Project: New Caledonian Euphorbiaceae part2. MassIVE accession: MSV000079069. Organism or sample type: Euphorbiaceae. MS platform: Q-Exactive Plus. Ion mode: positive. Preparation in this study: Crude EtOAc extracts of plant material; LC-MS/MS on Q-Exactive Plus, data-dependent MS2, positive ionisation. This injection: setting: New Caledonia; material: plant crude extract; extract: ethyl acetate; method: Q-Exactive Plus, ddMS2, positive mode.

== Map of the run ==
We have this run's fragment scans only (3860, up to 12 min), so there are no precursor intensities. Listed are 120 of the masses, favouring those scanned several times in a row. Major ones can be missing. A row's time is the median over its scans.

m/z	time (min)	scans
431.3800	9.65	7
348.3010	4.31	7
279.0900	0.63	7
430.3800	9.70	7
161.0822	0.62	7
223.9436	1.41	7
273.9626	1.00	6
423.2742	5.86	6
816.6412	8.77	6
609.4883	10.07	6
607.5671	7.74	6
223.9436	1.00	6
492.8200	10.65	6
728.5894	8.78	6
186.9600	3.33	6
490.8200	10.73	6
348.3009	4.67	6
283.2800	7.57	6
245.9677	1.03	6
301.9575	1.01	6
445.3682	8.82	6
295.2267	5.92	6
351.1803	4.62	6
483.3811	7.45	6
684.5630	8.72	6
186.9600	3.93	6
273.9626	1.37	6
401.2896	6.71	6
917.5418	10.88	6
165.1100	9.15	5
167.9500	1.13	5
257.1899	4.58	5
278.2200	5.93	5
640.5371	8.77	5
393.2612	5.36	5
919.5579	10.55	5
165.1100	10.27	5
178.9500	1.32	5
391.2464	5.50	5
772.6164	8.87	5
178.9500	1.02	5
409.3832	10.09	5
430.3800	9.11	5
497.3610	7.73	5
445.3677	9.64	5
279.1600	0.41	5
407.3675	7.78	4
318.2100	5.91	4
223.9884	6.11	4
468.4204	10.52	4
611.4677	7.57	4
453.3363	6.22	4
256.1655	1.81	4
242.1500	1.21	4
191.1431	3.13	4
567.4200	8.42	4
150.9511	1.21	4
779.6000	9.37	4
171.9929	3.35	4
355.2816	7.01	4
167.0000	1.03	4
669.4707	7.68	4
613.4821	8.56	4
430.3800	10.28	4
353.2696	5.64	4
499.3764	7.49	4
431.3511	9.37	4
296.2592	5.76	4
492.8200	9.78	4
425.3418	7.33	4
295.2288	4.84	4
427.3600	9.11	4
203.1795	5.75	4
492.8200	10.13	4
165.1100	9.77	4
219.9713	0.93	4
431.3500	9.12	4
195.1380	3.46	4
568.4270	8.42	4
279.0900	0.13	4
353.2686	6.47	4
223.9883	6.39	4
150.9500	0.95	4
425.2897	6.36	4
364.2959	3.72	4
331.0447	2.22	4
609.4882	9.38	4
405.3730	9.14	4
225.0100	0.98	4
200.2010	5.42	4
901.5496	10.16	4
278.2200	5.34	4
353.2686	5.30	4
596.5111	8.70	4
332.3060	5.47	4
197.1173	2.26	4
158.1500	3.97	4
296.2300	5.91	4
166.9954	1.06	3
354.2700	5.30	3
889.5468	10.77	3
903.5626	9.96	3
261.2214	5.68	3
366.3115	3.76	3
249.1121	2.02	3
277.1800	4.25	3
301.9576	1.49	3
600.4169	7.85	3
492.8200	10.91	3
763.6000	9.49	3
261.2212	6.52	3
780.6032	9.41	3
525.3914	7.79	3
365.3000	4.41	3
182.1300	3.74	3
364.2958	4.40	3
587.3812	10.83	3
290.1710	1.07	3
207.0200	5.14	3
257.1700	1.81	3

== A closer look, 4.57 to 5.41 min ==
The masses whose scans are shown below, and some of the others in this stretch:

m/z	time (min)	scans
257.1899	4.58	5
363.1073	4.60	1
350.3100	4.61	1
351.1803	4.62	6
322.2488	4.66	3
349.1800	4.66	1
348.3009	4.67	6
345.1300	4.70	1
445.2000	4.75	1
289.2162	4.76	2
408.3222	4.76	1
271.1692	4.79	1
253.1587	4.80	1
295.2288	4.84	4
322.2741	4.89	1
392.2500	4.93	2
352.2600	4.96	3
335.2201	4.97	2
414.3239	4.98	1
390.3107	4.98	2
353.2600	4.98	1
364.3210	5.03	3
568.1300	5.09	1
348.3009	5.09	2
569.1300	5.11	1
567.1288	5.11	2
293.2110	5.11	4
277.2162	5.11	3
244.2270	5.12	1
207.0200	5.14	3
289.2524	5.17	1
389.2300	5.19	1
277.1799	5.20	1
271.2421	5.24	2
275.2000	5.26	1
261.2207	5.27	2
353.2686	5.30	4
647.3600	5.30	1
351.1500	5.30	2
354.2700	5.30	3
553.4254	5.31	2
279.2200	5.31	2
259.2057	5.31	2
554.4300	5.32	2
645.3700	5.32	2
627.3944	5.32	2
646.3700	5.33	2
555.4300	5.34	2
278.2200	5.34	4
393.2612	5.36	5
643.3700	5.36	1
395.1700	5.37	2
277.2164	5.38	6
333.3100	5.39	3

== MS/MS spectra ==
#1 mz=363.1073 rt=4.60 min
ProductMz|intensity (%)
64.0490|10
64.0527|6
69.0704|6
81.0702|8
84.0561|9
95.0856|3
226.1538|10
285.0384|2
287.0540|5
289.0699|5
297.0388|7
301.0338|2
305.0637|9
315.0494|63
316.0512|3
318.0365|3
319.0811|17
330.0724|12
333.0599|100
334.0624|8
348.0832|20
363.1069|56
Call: Fragments with one fitting formula: 84.0561 C3H6N3+, 81.0702 C6H9+, 69.0704 C5H9+. No formula scored well. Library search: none.

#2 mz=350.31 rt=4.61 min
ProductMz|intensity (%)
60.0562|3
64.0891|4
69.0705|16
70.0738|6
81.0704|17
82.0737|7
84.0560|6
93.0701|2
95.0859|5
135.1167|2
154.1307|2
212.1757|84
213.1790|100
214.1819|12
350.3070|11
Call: Fragments with one fitting formula: 84.0560 C3H6N3+, 81.0704 C6H9+, 69.0705 C5H9+. No formula scored well. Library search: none.

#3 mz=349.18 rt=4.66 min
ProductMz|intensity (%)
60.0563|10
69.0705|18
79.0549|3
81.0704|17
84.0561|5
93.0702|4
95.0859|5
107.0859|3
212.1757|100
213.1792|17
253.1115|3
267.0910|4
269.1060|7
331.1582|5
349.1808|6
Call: Fragments with one fitting formula: 95.0859 C7H11+, 81.0704 C6H9+, 69.0705 C5H9+. No formula scored well. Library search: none.

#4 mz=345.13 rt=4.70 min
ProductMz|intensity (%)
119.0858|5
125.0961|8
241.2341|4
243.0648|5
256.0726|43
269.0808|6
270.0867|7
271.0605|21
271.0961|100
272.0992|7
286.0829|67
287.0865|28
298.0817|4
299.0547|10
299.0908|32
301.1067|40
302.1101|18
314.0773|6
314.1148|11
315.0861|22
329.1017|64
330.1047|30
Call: Fragments with one fitting formula: 125.0961 C8H13O+, 119.0858 C9H11+. No formula scored well. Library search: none.

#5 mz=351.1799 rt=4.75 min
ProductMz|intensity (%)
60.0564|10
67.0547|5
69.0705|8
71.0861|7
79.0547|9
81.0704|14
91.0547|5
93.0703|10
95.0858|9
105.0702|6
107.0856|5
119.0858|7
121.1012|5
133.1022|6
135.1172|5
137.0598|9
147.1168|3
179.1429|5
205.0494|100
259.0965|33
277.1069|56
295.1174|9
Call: Fragments with one fitting formula: 119.0858 C9H11+, 105.0702 C8H9+, 95.0858 C7H11+, 93.0703 C7H9+, 81.0704 C6H9+, 79.0547 C6H7+, 71.0861 C5H11+, 69.0705 C5H9+. No formula scored well. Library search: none.

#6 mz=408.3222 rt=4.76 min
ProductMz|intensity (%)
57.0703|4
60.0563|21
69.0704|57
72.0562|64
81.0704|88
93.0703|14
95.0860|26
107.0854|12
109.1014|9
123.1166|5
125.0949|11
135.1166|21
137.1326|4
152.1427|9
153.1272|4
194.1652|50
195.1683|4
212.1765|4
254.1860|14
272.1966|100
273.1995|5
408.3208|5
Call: Fragments with one fitting formula: 109.1014 C8H13+, 107.0854 C8H11+, 95.0860 C7H11+, 93.0703 C7H9+, 81.0704 C6H9+, 72.0562 C2H6N3+, 69.0704 C5H9+. No formula scored well. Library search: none.

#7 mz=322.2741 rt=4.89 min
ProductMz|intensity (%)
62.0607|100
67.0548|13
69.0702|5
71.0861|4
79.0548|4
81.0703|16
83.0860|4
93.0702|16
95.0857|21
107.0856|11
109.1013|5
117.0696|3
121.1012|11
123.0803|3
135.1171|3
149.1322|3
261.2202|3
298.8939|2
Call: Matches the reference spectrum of NAE 18:3: C20H35NO2, ion [M+H]+.
Peaks:
- m/z 62.0607 C2H8NO+
- m/z 67.0548 C5H7+
- m/z 79.0548 C6H7+
- m/z 81.0703 C6H9+
- m/z 93.0702 C7H9+
- m/z 95.0857 C7H11+
- m/z 107.0856 C8H11+
- m/z 109.1013 C8H13+

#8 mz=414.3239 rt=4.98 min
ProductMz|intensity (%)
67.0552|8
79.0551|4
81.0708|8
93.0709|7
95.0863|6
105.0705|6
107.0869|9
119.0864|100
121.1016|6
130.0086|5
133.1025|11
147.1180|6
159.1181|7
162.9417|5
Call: Fragments with one fitting formula: 105.0705 C8H9+. No formula scored well. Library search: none.

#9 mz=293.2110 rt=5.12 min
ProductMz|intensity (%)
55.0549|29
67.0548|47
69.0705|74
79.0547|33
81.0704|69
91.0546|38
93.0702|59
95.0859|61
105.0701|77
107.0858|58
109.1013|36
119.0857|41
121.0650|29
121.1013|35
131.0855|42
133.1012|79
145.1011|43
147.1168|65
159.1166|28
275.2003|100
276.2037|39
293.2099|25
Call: Lipid FA 18:2;O3 (C18H32O5, [M+H-2H2O]+), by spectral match. Only the carbons, unsaturation and extra oxygens of the chain are known. (fatty acid).
Peaks:
- m/z 55.0549 C4H7+
- m/z 67.0548 C5H7+
- m/z 69.0705 C5H9+
- m/z 79.0547 C6H7+
- m/z 81.0704 C6H9+
- m/z 91.0546 C7H7+
- m/z 93.0702 C7H9+
- m/z 95.0859 C7H11+ (loss of C11H18O3)
- m/z 105.0701 C8H9+ (loss of C10H20O3)
- m/z 107.0858 C8H11+ (loss of C10H18O3)
- m/z 109.1013 C8H13+ (loss of C10H16O3)
- m/z 119.0857 C9H11+ (loss of C9H18O3)
- m/z 121.0650 C8H9O+ (loss of C10H20O2)
- m/z 131.0855 C10H11+ (loss of C8H18O3)
- m/z 133.1012 C10H13+ (loss of C8H16O3)
- m/z 145.1011 C11H13+ (loss of C7H16O3)
- m/z 147.1168 C11H15+ (loss of C7H14O3)
- m/z 159.1166 C12H15+ (loss of C6H14O3)
- m/z 275.2003 C18H27O2+ (loss of H2O)
- m/z 293.2099 precursor

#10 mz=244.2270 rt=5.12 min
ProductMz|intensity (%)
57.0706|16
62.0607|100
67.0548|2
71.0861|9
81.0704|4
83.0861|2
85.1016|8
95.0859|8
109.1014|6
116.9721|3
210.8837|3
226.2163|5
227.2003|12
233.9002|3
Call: C14H29NO2, seen as [M+H]+. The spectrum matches N-lauroylethanolamine, CCCCCCCCCCCC(=O)NCCO (MSI level 2). Chain, branch and double-bond positions are not determined. Belongs to Organonitrogen compounds.
Peaks:
- m/z 57.0706 C4H9+ (loss of C10H21NO2)
- m/z 62.0607 C2H8NO+ (loss of C12H22O)
- m/z 67.0548 C5H7+
- m/z 71.0861 C5H11+ (loss of C9H19NO2)
- m/z 81.0704 C6H9+
- m/z 95.0859 C7H11+
- m/z 109.1014 C8H13+
- m/z 226.2163 C14H28NO+ (loss of H2O)
- m/z 227.2003 C14H27O2+ (loss of NH3)

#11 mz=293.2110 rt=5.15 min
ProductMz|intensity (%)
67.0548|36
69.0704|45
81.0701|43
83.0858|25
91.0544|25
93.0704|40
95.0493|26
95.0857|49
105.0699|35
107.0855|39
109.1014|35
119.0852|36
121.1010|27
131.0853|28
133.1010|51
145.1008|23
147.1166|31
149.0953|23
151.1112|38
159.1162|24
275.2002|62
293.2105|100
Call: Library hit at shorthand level: FA 18:3;O2 | C18H30O4 | [M+H-H2O]+. Only the carbons, unsaturation and extra oxygens of the chain are known. Class: fatty acid.
Peaks:
- m/z 67.0548 C5H7+
- m/z 69.0704 C5H9+
- m/z 81.0701 C6H9+
- m/z 83.0858 C6H11+
- m/z 91.0544 C7H7+
- m/z 93.0704 C7H9+
- m/z 95.0493 C6H7O+ (loss of C12H22O2)
- m/z 95.0857 C7H11+ (loss of C11H18O3)
- m/z 105.0699 C8H9+ (loss of C10H20O3)
- m/z 107.0855 C8H11+ (loss of C10H18O3)
- m/z 109.1014 C8H13+ (loss of C10H16O3)
- m/z 119.0852 C9H11+ (loss of C9H18O3)
- m/z 131.0853 C10H11+ (loss of C8H18O3)
- m/z 133.1010 C10H13+ (loss of C8H16O3)
- m/z 145.1008 C11H13+ (loss of C7H16O3)
- m/z 147.1166 C11H15+ (loss of C7H14O3)
- m/z 151.1112 C10H15O+ (loss of C8H14O2)
- m/z 159.1162 C12H15+ (loss of C6H14O3)
- m/z 275.2002 C18H27O2+ (loss of H2O)
- m/z 293.2105 precursor

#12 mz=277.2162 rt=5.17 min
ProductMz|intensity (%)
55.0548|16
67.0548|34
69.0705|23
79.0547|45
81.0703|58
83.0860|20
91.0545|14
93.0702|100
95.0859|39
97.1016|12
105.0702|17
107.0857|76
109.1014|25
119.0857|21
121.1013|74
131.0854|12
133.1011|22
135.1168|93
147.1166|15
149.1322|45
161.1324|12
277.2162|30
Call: Lipid FA 18:3;O (C18H30O3, [M+H-H2O]+), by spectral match. Compound class: fatty acid.
Peaks:
- m/z 55.0548 C4H7+
- m/z 67.0548 C5H7+
- m/z 69.0705 C5H9+
- m/z 79.0547 C6H7+ (loss of C12H22O2)
- m/z 81.0703 C6H9+ (loss of C12H20O2)
- m/z 83.0860 C6H11+ (loss of C12H18O2)
- m/z 91.0545 C7H7+ (loss of C11H22O2)
- m/z 93.0702 C7H9+ (loss of C11H20O2)
- m/z 95.0859 C7H11+ (loss of C11H18O2)
- m/z 97.1016 C7H13+ (loss of C11H16O2)
- m/z 105.0702 C8H9+ (loss of C10H20O2)
- m/z 107.0857 C8H11+ (loss of C10H18O2)
- m/z 109.1014 C8H13+ (loss of C10H16O2)
- m/z 119.0857 C9H11+ (loss of C9H18O2)
- m/z 131.0854 C10H11+ (loss of C8H18O2)
- m/z 133.1011 C10H13+ (loss of C8H16O2)
- m/z 147.1166 C11H15+ (loss of C7H14O2)
- m/z 149.1322 C11H17+ (loss of C7H12O2)
- m/z 161.1324 C12H17+ (loss of C6H12O2)
- m/z 277.2162 precursor

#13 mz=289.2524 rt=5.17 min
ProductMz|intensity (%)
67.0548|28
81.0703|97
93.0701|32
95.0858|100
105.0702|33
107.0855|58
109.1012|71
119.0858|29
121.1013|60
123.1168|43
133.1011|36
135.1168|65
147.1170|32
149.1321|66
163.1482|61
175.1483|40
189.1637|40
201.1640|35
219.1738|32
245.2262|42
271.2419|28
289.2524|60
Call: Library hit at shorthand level: FA 20:3 | C20H34O2 | [M+H-H2O]+.
Peaks:
- m/z 67.0548 C5H7+
- m/z 81.0703 C6H9+
- m/z 93.0701 C7H9+ (loss of C13H24O)
- m/z 95.0858 C7H11+ (loss of C13H22O)
- m/z 105.0702 C8H9+ (loss of C12H24O)
- m/z 107.0855 C8H11+ (loss of C12H22O)
- m/z 109.1012 C8H13+ (loss of C12H20O)
- m/z 119.0858 C9H11+ (loss of C11H22O)
- m/z 123.1168 C9H15+ (loss of C11H18O)
- m/z 133.1011 C10H13+ (loss of C10H20O)
- m/z 147.1170 C11H15+ (loss of C9H18O)
- m/z 149.1321 C11H17+ (loss of C9H16O)
- m/z 163.1482 C12H19+ (loss of C8H14O)
- m/z 175.1483 C13H19+ (loss of C7H14O)
- m/z 189.1637 C14H21+ (loss of C6H12O)
- m/z 201.1640 C15H21+ (loss of C5H12O)
- m/z 245.2262 C18H29+ (loss of C2H4O)
- m/z 271.2419 C20H31+ (loss of H2O)
- m/z 289.2524 precursor

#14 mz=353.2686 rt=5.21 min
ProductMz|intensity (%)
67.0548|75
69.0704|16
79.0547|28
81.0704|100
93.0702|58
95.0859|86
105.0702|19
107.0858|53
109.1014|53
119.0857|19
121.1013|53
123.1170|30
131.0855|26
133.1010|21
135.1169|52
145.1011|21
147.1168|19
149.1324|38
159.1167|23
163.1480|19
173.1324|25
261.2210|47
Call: MG 18:3, C21H36O4, [M+H]+ (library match).
Peaks:
- m/z 67.0548 C5H7+
- m/z 69.0704 C5H9+
- m/z 79.0547 C6H7+
- m/z 81.0704 C6H9+
- m/z 93.0702 C7H9+
- m/z 95.0859 C7H11+
- m/z 105.0702 C8H9+
- m/z 107.0858 C8H11+
- m/z 109.1014 C8H13+
- m/z 119.0857 C9H11+
- m/z 123.1170 C9H15+
- m/z 131.0855 C10H11+
- m/z 133.1010 C10H13+
- m/z 145.1011 C11H13+
- m/z 147.1168 C11H15+
- m/z 149.1324 C11H17+
- m/z 159.1167 C12H15+
- m/z 163.1480 C12H19+ (loss of C9H18O4)
- m/z 173.1324 C13H17+
- m/z 261.2210 C18H29O+ (loss of C3H8O3)

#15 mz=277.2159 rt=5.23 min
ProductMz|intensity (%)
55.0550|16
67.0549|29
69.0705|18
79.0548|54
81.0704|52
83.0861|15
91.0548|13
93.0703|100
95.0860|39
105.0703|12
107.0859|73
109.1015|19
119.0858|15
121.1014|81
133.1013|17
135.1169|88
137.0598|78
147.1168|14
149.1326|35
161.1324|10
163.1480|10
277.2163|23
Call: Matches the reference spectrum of FA 18:3;O: C18H30O3, ion [M+H-H2O]+. (fatty acid).
Peaks:
- m/z 55.0550 C4H7+
- m/z 67.0549 C5H7+
- m/z 69.0705 C5H9+
- m/z 79.0548 C6H7+ (loss of C12H22O2)
- m/z 81.0704 C6H9+ (loss of C12H20O2)
- m/z 83.0861 C6H11+ (loss of C12H18O2)
- m/z 91.0548 C7H7+ (loss of C11H22O2)
- m/z 93.0703 C7H9+ (loss of C11H20O2)
- m/z 95.0860 C7H11+ (loss of C11H18O2)
- m/z 105.0703 C8H9+ (loss of C10H20O2)
- m/z 107.0859 C8H11+ (loss of C10H18O2)
- m/z 109.1015 C8H13+ (loss of C10H16O2)
- m/z 119.0858 C9H11+ (loss of C9H18O2)
- m/z 133.1013 C10H13+ (loss of C8H16O2)
- m/z 137.0598 C8H9O2+ (loss of C10H20)
- m/z 147.1168 C11H15+ (loss of C7H14O2)
- m/z 149.1326 C11H17+ (loss of C7H12O2)
- m/z 161.1324 C12H17+ (loss of C6H12O2)
- m/z 163.1480 C12H19+ (loss of C6H10O2)
- m/z 277.2163 precursor

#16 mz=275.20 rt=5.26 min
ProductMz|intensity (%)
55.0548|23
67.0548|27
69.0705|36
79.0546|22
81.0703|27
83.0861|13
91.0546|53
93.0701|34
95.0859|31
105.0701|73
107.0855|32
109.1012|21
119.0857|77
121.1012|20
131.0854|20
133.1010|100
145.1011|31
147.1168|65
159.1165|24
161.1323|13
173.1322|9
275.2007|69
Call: C18H28O3, seen as [M+H-H2O]+: FA 18:4;O.
Peaks:
- m/z 55.0548 C4H7+
- m/z 67.0548 C5H7+
- m/z 69.0705 C5H9+
- m/z 79.0546 C6H7+ (loss of C12H20O2)
- m/z 81.0703 C6H9+ (loss of C12H18O2)
- m/z 83.0861 C6H11+ (loss of C12H16O2)
- m/z 91.0546 C7H7+ (loss of C11H20O2)
- m/z 93.0701 C7H9+ (loss of C11H18O2)
- m/z 95.0859 C7H11+ (loss of C11H16O2)
- m/z 105.0701 C8H9+ (loss of C10H18O2)
- m/z 107.0855 C8H11+ (loss of C10H16O2)
- m/z 109.1012 C8H13+ (loss of C10H14O2)
- m/z 119.0857 C9H11+ (loss of C9H16O2)
- m/z 131.0854 C10H11+ (loss of C8H16O2)
- m/z 133.1010 C10H13+ (loss of C8H14O2)
- m/z 145.1011 C11H13+ (loss of C7H14O2)
- m/z 147.1168 C11H15+ (loss of C7H12O2)
- m/z 159.1165 C12H15+ (loss of C6H12O2)
- m/z 161.1323 C12H17+ (loss of C6H10O2)
- m/z 173.1322 C13H17+ (loss of C5H10O2)
- m/z 275.2007 precursor

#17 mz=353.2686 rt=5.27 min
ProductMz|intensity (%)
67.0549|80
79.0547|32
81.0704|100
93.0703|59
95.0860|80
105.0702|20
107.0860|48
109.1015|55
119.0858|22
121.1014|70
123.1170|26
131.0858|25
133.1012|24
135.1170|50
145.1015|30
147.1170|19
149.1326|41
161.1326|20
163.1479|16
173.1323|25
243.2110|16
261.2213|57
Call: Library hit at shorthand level: MG 18:3 | C21H36O4 | [M+H]+.
Peaks:
- m/z 67.0549 C5H7+
- m/z 79.0547 C6H7+
- m/z 81.0704 C6H9+
- m/z 93.0703 C7H9+
- m/z 95.0860 C7H11+
- m/z 105.0702 C8H9+
- m/z 107.0860 C8H11+
- m/z 109.1015 C8H13+
- m/z 119.0858 C9H11+
- m/z 123.1170 C9H15+
- m/z 131.0858 C10H11+
- m/z 133.1012 C10H13+
- m/z 145.1015 C11H13+
- m/z 147.1170 C11H15+
- m/z 149.1326 C11H17+
- m/z 161.1326 C12H17+ (loss of C9H20O4)
- m/z 163.1479 C12H19+ (loss of C9H18O4)
- m/z 173.1323 C13H17+
- m/z 243.2110 C18H27+
- m/z 261.2213 C18H29O+ (loss of C3H8O3)

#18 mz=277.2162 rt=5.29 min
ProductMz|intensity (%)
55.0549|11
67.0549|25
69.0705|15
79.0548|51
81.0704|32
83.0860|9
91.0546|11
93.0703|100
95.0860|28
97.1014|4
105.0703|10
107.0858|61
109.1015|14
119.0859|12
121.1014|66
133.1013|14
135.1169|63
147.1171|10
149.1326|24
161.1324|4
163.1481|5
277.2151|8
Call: C18H30O3, seen as [M+H-H2O]+: FA 18:3;O.
Peaks:
- m/z 55.0549 C4H7+
- m/z 67.0549 C5H7+
- m/z 69.0705 C5H9+
- m/z 79.0548 C6H7+ (loss of C12H22O2)
- m/z 81.0704 C6H9+ (loss of C12H20O2)
- m/z 83.0860 C6H11+ (loss of C12H18O2)
- m/z 91.0546 C7H7+ (loss of C11H22O2)
- m/z 93.0703 C7H9+ (loss of C11H20O2)
- m/z 95.0860 C7H11+ (loss of C11H18O2)
- m/z 97.1014 C7H13+ (loss of C11H16O2)
- m/z 105.0703 C8H9+ (loss of C10H20O2)
- m/z 107.0858 C8H11+ (loss of C10H18O2)
- m/z 109.1015 C8H13+ (loss of C10H16O2)
- m/z 119.0859 C9H11+ (loss of C9H18O2)
- m/z 133.1013 C10H13+ (loss of C8H16O2)
- m/z 147.1171 C11H15+ (loss of C7H14O2)
- m/z 149.1326 C11H17+ (loss of C7H12O2)
- m/z 161.1324 C12H17+ (loss of C6H12O2)
- m/z 163.1481 C12H19+ (loss of C6H10O2)
- m/z 277.2151 precursor

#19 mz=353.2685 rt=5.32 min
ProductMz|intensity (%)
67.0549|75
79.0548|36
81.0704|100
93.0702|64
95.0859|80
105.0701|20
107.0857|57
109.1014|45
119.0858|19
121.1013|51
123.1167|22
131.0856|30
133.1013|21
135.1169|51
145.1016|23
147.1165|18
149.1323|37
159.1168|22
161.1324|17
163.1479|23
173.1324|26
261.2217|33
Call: MG 18:3, C21H36O4, [M+H]+ (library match).
Peaks:
- m/z 67.0549 C5H7+
- m/z 79.0548 C6H7+
- m/z 81.0704 C6H9+
- m/z 93.0702 C7H9+
- m/z 95.0859 C7H11+
- m/z 105.0701 C8H9+
- m/z 107.0857 C8H11+
- m/z 109.1014 C8H13+
- m/z 119.0858 C9H11+
- m/z 123.1167 C9H15+
- m/z 131.0856 C10H11+
- m/z 133.1013 C10H13+
- m/z 145.1016 C11H13+
- m/z 147.1165 C11H15+
- m/z 149.1323 C11H17+
- m/z 159.1168 C12H15+
- m/z 161.1324 C12H17+ (loss of C9H20O4)
- m/z 163.1479 C12H19+ (loss of C9H18O4)
- m/z 173.1324 C13H17+
- m/z 261.2217 C18H29O+ (loss of C3H8O3)

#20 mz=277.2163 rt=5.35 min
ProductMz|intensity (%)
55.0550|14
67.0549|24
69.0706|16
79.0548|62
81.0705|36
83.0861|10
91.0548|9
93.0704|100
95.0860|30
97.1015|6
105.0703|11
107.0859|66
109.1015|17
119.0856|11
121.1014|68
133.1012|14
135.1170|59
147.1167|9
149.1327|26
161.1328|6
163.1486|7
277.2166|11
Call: Lipid FA 18:3;O (C18H30O3, [M+H-H2O]+), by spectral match.
Peaks:
- m/z 55.0550 C4H7+
- m/z 67.0549 C5H7+
- m/z 69.0706 C5H9+
- m/z 79.0548 C6H7+ (loss of C12H22O2)
- m/z 81.0705 C6H9+ (loss of C12H20O2)
- m/z 83.0861 C6H11+ (loss of C12H18O2)
- m/z 91.0548 C7H7+ (loss of C11H22O2)
- m/z 93.0704 C7H9+ (loss of C11H20O2)
- m/z 95.0860 C7H11+ (loss of C11H18O2)
- m/z 97.1015 C7H13+ (loss of C11H16O2)
- m/z 105.0703 C8H9+ (loss of C10H20O2)
- m/z 107.0859 C8H11+ (loss of C10H18O2)
- m/z 109.1015 C8H13+ (loss of C10H16O2)
- m/z 119.0856 C9H11+ (loss of C9H18O2)
- m/z 133.1012 C10H13+ (loss of C8H16O2)
- m/z 147.1167 C11H15+ (loss of C7H14O2)
- m/z 149.1327 C11H17+ (loss of C7H12O2)
- m/z 161.1328 C12H17+ (loss of C6H12O2)
- m/z 163.1486 C12H19+ (loss of C6H10O2)
- m/z 277.2166 precursor

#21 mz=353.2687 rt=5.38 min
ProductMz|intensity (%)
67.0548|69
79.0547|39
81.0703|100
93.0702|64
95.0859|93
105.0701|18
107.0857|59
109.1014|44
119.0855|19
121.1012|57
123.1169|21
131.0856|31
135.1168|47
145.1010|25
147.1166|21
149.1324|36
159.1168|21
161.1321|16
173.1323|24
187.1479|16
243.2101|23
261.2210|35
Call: Lipid MG 18:3 (C21H36O4, [M+H]+), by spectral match.
Peaks:
- m/z 67.0548 C5H7+
- m/z 79.0547 C6H7+
- m/z 81.0703 C6H9+
- m/z 93.0702 C7H9+
- m/z 95.0859 C7H11+
- m/z 105.0701 C8H9+
- m/z 107.0857 C8H11+
- m/z 109.1014 C8H13+
- m/z 119.0855 C9H11+
- m/z 123.1169 C9H15+
- m/z 131.0856 C10H11+
- m/z 145.1010 C11H13+
- m/z 147.1166 C11H15+
- m/z 149.1324 C11H17+
- m/z 159.1168 C12H15+
- m/z 161.1321 C12H17+ (loss of C9H20O4)
- m/z 173.1323 C13H17+
- m/z 187.1479 C14H19+
- m/z 261.2210 C18H29O+ (loss of C3H8O3)

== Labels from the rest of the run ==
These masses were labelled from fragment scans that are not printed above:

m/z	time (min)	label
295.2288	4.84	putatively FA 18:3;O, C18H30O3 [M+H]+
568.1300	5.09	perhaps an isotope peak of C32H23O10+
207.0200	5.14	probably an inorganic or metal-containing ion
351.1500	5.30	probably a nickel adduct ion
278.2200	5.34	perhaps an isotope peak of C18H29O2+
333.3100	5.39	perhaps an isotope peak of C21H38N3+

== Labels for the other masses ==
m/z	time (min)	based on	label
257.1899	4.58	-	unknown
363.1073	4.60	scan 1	unknown
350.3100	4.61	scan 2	unknown
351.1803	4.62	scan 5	unknown
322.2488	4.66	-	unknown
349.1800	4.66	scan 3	unknown
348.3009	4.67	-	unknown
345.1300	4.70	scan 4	unknown
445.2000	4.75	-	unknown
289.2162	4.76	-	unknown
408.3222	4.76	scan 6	unknown
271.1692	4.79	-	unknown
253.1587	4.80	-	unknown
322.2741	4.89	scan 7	putatively NAE 18:3, C20H35NO2 [M+H]+
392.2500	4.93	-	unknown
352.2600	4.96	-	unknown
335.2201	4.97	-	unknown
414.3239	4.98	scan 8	unknown
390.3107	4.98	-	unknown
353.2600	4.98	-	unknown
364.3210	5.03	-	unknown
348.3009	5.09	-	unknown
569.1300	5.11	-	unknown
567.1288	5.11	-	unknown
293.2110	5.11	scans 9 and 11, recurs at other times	putatively FA 18:2;O3, C18H32O5 [M+H-2H2O]+ (perhaps background, or a peak's tail)
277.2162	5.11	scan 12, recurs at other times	putatively FA 18:3;O, C18H30O3 [M+H-H2O]+ (perhaps background, or a peak's tail)
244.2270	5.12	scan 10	putatively N-lauroylethanolamine or an isomer, C14H29NO2 [M+H]+
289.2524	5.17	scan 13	putatively FA 20:3, C20H34O2 [M+H-H2O]+
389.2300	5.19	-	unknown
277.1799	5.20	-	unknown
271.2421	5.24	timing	probably [M+H-2H2O]+ of the molecule that gives 289.2524 (putatively FA 20:3)
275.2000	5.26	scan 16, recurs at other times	putatively FA 18:4;O, C18H28O3 [M+H-H2O]+ (perhaps background, or a peak's tail)
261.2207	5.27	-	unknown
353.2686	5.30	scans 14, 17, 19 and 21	putatively MG 18:3, C21H36O4 [M+H]+
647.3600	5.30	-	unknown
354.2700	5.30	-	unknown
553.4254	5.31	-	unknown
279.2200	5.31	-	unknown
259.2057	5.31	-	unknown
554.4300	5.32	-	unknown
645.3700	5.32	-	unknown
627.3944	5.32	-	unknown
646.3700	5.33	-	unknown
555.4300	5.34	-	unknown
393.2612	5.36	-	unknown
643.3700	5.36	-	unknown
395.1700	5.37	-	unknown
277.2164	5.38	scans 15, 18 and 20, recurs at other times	putatively FA 18:3;O, C18H30O3 [M+H-H2O]+ (perhaps background, or a peak's tail)

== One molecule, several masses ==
- At 5.17 min, 2 masses probably come from one molecule, putatively FA 20:3 (C20H34O2): 289.2524 [M+H-H2O]+ and 271.2421 [M+H-2H2O]+.